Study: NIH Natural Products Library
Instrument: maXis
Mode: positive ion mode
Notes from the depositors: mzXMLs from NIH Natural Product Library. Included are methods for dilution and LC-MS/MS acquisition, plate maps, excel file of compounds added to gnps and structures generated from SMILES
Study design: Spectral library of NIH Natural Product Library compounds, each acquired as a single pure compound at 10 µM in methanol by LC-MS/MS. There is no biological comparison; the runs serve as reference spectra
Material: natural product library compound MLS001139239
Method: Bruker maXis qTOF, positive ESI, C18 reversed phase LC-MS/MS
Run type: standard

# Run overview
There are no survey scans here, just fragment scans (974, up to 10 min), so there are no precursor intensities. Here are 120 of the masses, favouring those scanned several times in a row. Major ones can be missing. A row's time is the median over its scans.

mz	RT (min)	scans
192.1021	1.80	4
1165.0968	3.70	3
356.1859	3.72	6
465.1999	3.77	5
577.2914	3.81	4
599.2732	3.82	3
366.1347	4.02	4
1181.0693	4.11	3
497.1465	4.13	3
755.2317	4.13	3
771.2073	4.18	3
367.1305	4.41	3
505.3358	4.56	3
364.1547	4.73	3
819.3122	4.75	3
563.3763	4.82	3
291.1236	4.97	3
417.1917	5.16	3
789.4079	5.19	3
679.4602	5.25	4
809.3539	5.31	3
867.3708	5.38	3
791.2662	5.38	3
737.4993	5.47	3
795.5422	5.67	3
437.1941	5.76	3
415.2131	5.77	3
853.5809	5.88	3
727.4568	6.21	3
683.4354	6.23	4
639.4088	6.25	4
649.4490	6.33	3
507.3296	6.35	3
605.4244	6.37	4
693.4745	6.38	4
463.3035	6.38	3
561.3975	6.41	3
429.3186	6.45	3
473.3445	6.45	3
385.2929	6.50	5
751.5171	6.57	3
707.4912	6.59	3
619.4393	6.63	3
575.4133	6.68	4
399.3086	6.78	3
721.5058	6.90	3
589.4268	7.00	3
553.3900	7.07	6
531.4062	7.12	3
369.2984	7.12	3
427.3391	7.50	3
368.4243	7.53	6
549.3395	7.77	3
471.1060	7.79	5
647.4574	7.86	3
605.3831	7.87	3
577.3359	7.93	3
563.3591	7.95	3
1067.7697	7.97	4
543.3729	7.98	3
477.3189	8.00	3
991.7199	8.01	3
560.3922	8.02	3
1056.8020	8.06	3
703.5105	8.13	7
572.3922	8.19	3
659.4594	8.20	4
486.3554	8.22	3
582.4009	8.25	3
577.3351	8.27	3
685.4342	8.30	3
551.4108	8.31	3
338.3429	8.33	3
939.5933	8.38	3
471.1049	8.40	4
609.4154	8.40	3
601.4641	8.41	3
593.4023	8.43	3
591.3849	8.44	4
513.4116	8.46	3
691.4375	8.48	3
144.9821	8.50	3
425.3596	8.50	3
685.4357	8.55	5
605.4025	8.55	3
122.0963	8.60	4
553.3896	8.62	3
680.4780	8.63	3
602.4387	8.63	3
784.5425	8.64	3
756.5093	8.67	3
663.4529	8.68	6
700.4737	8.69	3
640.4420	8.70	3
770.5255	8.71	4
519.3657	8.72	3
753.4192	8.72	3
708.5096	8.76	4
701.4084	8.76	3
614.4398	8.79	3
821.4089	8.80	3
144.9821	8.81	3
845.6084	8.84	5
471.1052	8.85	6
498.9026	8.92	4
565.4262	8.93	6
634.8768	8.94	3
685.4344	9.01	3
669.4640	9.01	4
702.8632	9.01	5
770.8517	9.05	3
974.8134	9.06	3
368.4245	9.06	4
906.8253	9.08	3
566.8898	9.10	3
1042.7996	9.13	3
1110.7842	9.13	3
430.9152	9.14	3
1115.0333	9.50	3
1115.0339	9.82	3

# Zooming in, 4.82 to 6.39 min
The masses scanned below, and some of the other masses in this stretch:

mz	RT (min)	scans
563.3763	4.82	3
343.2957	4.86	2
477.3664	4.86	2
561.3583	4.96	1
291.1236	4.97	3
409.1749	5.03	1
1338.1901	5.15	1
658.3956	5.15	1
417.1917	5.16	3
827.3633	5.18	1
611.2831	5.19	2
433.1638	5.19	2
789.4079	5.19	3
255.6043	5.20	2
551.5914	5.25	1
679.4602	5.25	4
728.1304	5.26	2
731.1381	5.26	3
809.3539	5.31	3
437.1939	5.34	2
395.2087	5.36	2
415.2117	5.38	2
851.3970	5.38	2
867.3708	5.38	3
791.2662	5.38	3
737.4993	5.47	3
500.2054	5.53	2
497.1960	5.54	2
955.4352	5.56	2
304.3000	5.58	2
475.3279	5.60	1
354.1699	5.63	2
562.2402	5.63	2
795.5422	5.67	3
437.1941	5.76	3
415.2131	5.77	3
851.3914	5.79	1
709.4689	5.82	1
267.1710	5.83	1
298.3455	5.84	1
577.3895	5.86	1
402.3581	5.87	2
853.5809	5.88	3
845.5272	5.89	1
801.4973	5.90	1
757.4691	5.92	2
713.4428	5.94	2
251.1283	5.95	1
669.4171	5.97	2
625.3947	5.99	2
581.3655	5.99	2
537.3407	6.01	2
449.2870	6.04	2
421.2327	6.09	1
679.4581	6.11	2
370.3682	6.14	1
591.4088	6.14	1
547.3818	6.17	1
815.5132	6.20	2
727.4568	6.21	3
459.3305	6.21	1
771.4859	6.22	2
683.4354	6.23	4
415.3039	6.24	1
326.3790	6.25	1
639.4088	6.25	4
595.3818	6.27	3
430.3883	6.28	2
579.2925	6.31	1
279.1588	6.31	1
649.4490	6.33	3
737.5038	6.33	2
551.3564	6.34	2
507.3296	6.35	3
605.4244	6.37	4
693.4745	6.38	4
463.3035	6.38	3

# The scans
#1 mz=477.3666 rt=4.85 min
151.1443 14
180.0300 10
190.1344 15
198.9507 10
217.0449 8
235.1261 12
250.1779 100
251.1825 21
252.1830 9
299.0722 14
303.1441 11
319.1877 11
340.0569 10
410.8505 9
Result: Ranked ion formulas (unconfirmed): C28H49N2O4+, score 0.15.

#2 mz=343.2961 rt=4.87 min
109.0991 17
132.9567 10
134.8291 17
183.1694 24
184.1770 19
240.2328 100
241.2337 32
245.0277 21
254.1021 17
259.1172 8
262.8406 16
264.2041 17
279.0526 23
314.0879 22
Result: Composition C19H39N2O3+; not identified further. Much of the strong signal is not assigned to this ion.

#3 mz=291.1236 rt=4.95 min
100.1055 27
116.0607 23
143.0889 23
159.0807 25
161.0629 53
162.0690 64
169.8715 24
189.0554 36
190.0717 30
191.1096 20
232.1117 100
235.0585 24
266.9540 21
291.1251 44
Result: Best ion formula, uncertain: C16H19O5+. Much of the strong signal is not assigned to this ion.

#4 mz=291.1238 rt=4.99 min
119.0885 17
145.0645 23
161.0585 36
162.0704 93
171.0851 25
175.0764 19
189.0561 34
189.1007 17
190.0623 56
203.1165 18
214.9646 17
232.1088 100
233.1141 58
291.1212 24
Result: Best ion formula, uncertain: C16H19O5+. A better scan would help confirm this. Much of the strong signal is not assigned to this ion.

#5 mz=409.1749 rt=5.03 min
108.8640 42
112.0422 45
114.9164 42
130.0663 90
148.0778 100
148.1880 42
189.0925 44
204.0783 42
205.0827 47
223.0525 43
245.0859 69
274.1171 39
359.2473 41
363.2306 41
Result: No annotation.

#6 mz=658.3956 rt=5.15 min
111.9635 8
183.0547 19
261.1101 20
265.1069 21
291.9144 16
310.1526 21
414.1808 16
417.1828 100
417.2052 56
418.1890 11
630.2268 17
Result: Ranked ion formulas (unconfirmed): C37H56NO9+, score 0.12.

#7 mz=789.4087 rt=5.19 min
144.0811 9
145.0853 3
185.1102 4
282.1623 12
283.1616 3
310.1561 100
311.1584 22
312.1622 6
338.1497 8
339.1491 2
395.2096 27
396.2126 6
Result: Tentatively CC(C)C(C(=O)NC1CC1)N1C(=O)N2CCc3c([nH]c4ccccc34)C2(C)C1=O or a related isomer (C22H26N4O3, [2M+H]+). Another ion of the same compound would help confirm this. Estimated probability 0.52.
Fragment ions: 144.0811 C10H10N+; 282.1623 C17H20N3O+; 310.1561 C18H20N3O2+

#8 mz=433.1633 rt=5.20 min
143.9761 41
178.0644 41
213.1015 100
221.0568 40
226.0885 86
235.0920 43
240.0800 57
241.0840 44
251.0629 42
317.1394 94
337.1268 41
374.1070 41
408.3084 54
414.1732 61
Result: Elutes with scan 7, and the two masses fit one molecule, C22H26N4O3, as [2M+H]+ there and [M+K]+ here. Tentatively CC(C)C(C(=O)NC1CC1)N1C(=O)N2CCc3c([nH]c4ccccc34)C2(C)C1=O or a related isomer (C22H26N4O3, [M+K]+). Another ion of the same compound would help confirm this. Estimated probability 0.51.
Fragment ions: 221.0568 C10H14KO3+; 226.0885 C14H12NO2+; 337.1268 C18H17N4O3+ (C4H9K lost)

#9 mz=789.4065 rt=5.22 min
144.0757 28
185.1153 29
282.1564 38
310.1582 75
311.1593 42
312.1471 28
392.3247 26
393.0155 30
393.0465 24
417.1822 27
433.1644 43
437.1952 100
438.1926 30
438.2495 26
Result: Best ion formula, uncertain: C44H53N8O6+. Another ion of the same compound would help confirm this. Estimated probability 0.59.
Fragment ions: 185.1153 C6H13N6O+; 282.1564 C12H20N5O3+

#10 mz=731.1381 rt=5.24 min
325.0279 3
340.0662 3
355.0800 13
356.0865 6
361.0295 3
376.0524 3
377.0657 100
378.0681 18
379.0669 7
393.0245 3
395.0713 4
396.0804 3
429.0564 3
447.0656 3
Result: Ranked ion formulas (unconfirmed): C33H31O19+, score 0.17.

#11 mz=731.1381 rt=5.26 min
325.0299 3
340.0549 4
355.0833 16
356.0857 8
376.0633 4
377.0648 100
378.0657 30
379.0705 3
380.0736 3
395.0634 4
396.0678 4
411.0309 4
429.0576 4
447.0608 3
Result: Ranked ion formulas (unconfirmed): C33H31O19+, score 0.14.

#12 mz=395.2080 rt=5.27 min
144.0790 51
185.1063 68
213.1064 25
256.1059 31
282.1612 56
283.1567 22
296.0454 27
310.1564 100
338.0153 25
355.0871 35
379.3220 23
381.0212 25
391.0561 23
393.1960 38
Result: Tentatively CC(C)C(C(=O)NC1CC1)N1C(=O)N2CCc3c([nH]c4ccccc34)C2(C)C1=O or a related isomer (C22H26N4O3, [M+H]+).

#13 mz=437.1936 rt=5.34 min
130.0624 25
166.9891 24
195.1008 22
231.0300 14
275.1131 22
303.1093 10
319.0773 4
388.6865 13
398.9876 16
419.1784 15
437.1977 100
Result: Best ion formula, uncertain: C24H30NaO6+. A better scan would help confirm this.

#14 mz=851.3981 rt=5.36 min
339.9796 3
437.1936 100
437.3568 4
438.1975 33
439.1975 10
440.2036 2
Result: Best ion formula, uncertain: C48H60NaO12+. A better scan would help confirm this. Estimated probability 0.77.

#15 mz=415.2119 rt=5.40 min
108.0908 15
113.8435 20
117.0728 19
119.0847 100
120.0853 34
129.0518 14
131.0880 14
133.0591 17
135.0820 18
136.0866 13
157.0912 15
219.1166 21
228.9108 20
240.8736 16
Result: Best ion formula, uncertain: C24H31O6+. Much of the strong signal is not assigned to this ion.

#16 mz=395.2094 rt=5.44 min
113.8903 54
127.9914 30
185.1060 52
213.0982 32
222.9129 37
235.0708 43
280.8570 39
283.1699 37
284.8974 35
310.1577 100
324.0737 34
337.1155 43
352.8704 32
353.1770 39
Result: Best ion formula, uncertain: C22H27N4O3+. A better scan would help confirm this. Much of the strong signal is not assigned to this ion.

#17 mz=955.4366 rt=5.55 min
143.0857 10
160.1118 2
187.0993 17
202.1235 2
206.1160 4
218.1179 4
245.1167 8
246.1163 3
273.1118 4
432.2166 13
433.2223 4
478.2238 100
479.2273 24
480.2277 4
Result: Best ion formula, uncertain: C56H63N2O12+. Another ion of the same compound would help confirm this. Estimated probability 0.52.
Fragment ions: 143.0857 C11H11+; 218.1179 C13H16NO2+; 432.2166 C27H30NO4+; 478.2238 C28H32NO6+

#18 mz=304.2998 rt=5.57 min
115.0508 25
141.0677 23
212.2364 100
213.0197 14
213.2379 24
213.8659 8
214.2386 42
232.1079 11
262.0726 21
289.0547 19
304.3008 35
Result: Best ion formula, uncertain: C21H38N+. Much of the strong signal is not assigned to this ion.

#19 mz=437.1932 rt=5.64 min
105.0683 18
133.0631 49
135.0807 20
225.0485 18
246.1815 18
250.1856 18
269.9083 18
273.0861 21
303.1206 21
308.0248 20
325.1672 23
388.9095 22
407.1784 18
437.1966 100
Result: Best ion formula, uncertain: C24H30NaO6+. Another ion of the same compound would help confirm this.

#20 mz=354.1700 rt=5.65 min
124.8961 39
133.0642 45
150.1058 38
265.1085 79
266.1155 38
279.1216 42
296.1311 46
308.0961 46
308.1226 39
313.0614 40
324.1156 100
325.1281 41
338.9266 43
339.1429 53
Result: Best ion formula, uncertain: C21H24NO4+. Much of the strong signal is not assigned to this ion.

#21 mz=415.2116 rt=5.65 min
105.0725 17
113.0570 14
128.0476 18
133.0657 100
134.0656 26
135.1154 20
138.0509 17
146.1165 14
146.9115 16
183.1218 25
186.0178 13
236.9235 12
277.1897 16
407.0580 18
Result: Best ion formula, uncertain: C24H31O6+. A better scan would help confirm this.

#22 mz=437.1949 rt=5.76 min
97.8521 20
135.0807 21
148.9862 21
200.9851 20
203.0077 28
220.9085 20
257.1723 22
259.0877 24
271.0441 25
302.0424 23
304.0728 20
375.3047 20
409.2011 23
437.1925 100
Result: Best ion formula, uncertain: C24H30NaO6+. Another ion of the same compound would help confirm this. Much of the strong signal is not assigned to this ion.

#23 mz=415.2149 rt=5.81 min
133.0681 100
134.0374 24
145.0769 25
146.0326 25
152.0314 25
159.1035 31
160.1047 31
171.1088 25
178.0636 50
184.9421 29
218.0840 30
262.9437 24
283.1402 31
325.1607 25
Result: Best ion formula, uncertain: C24H31O6+. A better scan would help confirm this. Much of the strong signal is not assigned to this ion.

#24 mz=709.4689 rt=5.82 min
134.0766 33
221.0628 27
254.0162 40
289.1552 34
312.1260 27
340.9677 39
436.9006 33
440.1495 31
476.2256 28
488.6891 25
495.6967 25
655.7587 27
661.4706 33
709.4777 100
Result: Precursor loses CH4S to 661.4706.

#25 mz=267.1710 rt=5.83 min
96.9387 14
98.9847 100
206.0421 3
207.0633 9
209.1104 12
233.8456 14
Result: Composition C12H28O4P+; not identified further. Estimated probability 0.97. Class: Organic phosphoric acids and derivatives.
Structure candidates for C12H27O4P [M+H]+, most likely first: Tributyl phosphate, CCCCOP(=O)(OCCCC)OCCCC (0.18); Triisobutyl phosphate, CC(C)COP(=O)(OCC(C)C)OCC(C)C (0.05); something else (0.77)
Fragment ions: 98.9847 H4O4P+ (C12H24 lost)

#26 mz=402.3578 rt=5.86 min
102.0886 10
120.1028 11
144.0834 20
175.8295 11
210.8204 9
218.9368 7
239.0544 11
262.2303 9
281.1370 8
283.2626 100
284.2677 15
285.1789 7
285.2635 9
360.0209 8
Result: Best ion formula, uncertain: C23H48NO4+. Estimated probability 0.70.
Structure candidates, most likely first: 2-hexadecanoyloxyethyl-bis(2-hydroxyethyl)-methylazanium, CCCCCCCCCCCCCCCC(=O)OCC[N+](C)(CCO)CCO as [M]+ (0.07); CCCCCCCCCCCCCCCC(=O)OCCN(C)CCOCCO as [M+H]+ (in silico) (0.03); something else (0.90)
Fragment ions: 120.1028 C5H14NO2+; 283.2626 C18H35O2+ (C5H13NO2 lost)

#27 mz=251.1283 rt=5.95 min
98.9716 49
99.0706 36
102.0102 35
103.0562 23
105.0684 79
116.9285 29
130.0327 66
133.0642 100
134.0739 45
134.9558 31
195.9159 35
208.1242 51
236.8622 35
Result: Best ion formula, uncertain: C14H19O4+. A better scan would help confirm this. Much of the strong signal is not assigned to this ion.

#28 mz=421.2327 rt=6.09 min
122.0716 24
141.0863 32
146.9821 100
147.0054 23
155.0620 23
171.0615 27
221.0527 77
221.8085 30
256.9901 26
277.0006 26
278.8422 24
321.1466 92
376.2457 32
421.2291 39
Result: [M+Na]+ of C18H39O7P; best candidate, uncertain: Tri(butoxyethyl)phosphate, CCCCOCCOP(=O)(OCCOCCCC)OCCOCCCC.

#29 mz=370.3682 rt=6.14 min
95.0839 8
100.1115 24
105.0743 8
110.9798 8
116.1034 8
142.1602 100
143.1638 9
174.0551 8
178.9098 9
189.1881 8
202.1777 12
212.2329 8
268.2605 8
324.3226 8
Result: Best ion formula, uncertain: C23H48NO2+. Estimated probability 0.82.
Fragment ions: 95.0839 C7H11+; 100.1115 C6H14N+; 142.1602 C9H20N+

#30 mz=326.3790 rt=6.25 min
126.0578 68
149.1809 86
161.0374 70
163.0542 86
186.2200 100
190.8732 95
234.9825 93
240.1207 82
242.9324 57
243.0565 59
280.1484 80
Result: Best ion formula, uncertain: C22H48N+. A better scan would help confirm this. Much of the strong signal is not assigned to this ion.

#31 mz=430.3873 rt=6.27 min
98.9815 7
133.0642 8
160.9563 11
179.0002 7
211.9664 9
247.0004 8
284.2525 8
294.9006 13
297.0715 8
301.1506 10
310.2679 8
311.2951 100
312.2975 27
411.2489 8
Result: Best ion formula, uncertain: C25H52NO4+. Estimated probability 0.53.
Fragment ions: 133.0642 C9H9O+; 311.2951 C20H39O2+ (C5H13NO2 lost)

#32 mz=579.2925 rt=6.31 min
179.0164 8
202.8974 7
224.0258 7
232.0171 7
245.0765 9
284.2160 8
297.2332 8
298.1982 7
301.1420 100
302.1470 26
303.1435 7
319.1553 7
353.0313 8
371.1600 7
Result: Best ion formula, uncertain: C32H44NaO8+. A better scan would help confirm this. Estimated probability 0.88.
Fragment ions: 245.0765 C12H14NaO4+; 353.0313 C16H10NaO8+; 371.1600 C23H24NaO3+

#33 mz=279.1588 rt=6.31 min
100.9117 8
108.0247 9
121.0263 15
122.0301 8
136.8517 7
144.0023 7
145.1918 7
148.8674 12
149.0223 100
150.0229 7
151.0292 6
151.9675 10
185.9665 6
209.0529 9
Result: Likely formula C16H22O4 ([M+H]+, ion C16H23O4+). Estimated probability 0.86. Class: Benzene and substituted derivatives.
Structure candidates for C16H22O4 [M+H]+, most likely first: Dibutyl phthalate, CCCCOC(=O)c1ccccc1C(=O)OCCCC (0.30); Diisobutyl phthalate, CC(C)COC(=O)c1ccccc1C(=O)OCC(C)C (0.04); something else (0.66)
Fragment ions: 149.0223 C8H5O3+ (C8H18O lost)

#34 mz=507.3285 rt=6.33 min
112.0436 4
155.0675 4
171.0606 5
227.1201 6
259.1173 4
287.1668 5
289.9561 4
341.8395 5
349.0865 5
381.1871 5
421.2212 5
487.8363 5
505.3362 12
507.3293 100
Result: Best ion formula, uncertain: C29H47O7+. A better scan would help confirm this.

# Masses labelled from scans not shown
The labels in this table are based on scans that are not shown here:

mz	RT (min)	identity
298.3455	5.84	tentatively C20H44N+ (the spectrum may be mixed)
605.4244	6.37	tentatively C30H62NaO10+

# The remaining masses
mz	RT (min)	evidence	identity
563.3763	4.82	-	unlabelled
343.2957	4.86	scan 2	probably C19H39N2O3+ (the spectrum may be mixed)
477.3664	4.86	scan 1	unlabelled
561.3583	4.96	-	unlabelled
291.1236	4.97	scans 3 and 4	tentatively C16H19O5+ (the spectrum may be mixed)
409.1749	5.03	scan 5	unlabelled
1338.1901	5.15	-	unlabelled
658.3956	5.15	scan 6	unlabelled
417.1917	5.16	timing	probably [M+Na]+ of the molecule that gives 433.1638 (C22H26N4O3)
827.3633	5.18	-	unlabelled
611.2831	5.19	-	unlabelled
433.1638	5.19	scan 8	tentatively CC(C)C(C(=O)NC1CC1)N1C(=O)N2CCc3c([nH]c4ccccc34)C2(C)C1=O or an isomer, C22H26N4O3 [M+K]+
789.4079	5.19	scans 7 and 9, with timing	probably [2M+H]+ of the molecule that gives 433.1638 (C22H26N4O3)
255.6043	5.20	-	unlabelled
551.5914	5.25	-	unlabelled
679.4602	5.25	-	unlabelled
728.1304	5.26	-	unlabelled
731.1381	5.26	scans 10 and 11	unlabelled
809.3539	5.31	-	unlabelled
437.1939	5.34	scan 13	tentatively C24H30NaO6+
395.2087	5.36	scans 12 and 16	tentatively CC(C)C(C(=O)NC1CC1)N1C(=O)N2CCc3c([nH]c4ccccc34)C2(C)C1=O or an isomer, C22H26N4O3 [M+H]+
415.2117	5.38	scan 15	tentatively C24H31O6+ (the spectrum may be mixed)
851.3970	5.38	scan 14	tentatively C48H60NaO12+
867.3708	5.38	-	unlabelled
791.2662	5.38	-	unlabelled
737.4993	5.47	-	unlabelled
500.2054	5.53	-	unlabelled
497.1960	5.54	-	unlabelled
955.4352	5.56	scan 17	tentatively C56H63N2O12+
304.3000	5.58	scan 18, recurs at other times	tentatively C21H38N+ (the spectrum may be mixed) (perhaps background, or a peak's tail)
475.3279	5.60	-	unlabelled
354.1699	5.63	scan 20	tentatively C21H24NO4+ (the spectrum may be mixed)
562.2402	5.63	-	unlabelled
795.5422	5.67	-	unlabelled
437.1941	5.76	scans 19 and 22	tentatively C24H30NaO6+
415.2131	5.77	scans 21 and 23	tentatively C24H31O6+
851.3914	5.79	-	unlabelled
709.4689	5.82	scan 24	unlabelled
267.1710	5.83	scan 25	C12H28O4P+
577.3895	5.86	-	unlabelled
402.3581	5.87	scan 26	tentatively C23H48NO4+
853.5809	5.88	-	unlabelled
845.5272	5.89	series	probably an ethoxylated polymer, in a series 44.026 Da apart in neutral mass
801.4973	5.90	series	probably an ethoxylated polymer, in a series 44.026 Da apart in neutral mass
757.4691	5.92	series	probably an ethoxylated polymer, in a series 44.026 Da apart in neutral mass
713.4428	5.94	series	probably an ethoxylated polymer, in a series 44.026 Da apart in neutral mass
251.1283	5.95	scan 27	tentatively C14H19O4+ (the spectrum may be mixed)
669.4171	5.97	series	probably an ethoxylated polymer, in a series 44.026 Da apart in neutral mass
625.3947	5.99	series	probably an ethoxylated polymer, in a series 44.026 Da apart in neutral mass
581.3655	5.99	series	probably an ethoxylated polymer, in a series 44.026 Da apart in neutral mass
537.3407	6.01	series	probably an ethoxylated polymer, in a series 44.026 Da apart in neutral mass
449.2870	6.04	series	probably an ethoxylated polymer, in a series 44.026 Da apart in neutral mass
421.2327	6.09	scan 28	tentatively Tri(butoxyethyl)phosphate, C18H39O7P [M+Na]+, usually a lab contaminant
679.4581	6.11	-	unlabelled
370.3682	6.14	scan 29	tentatively C23H48NO2+
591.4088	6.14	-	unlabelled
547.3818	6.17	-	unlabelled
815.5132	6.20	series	probably an ethoxylated polymer, in a series 44.026 Da apart in neutral mass
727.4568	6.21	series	probably an ethoxylated polymer, in a series 44.026 Da apart in neutral mass
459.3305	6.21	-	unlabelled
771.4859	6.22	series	probably an ethoxylated polymer, in a series 44.026 Da apart in neutral mass
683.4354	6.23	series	probably an ethoxylated polymer, in a series 44.026 Da apart in neutral mass
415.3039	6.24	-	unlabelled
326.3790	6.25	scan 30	tentatively C22H48N+ (the spectrum may be mixed)
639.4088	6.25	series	probably an ethoxylated polymer, in a series 44.026 Da apart in neutral mass
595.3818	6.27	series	probably an ethoxylated polymer, in a series 44.026 Da apart in neutral mass
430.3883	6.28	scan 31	tentatively C25H52NO4+
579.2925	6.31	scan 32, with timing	probably [2M+Na]+ of the molecule that gives 279.1588 (C16H22O4)
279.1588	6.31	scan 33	probably C16H22O4 [M+H]+
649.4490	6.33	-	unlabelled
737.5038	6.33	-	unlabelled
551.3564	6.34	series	probably an ethoxylated polymer, in a series 44.026 Da apart in neutral mass
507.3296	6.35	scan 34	tentatively C29H47O7+, in a PEG-type series, so probably a contaminant
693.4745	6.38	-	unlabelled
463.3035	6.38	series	probably an ethoxylated polymer, in a series 44.026 Da apart in neutral mass

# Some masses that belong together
- At 5.19 min, 3 masses probably come from one molecule, tentatively CC(C)C(C(=O)NC1CC1)N1C(=O)N2CCc3c([nH]c4ccccc34)C2(C)C1=O or an isomer (C22H26N4O3): 433.1638 [M+K]+, 417.1917 [M+Na]+ and 789.4079 [2M+H]+.
- At 6.31 min, 2 masses probably come from one molecule, C16H22O4: 279.1588 [M+H]+ and 579.2925 [2M+Na]+.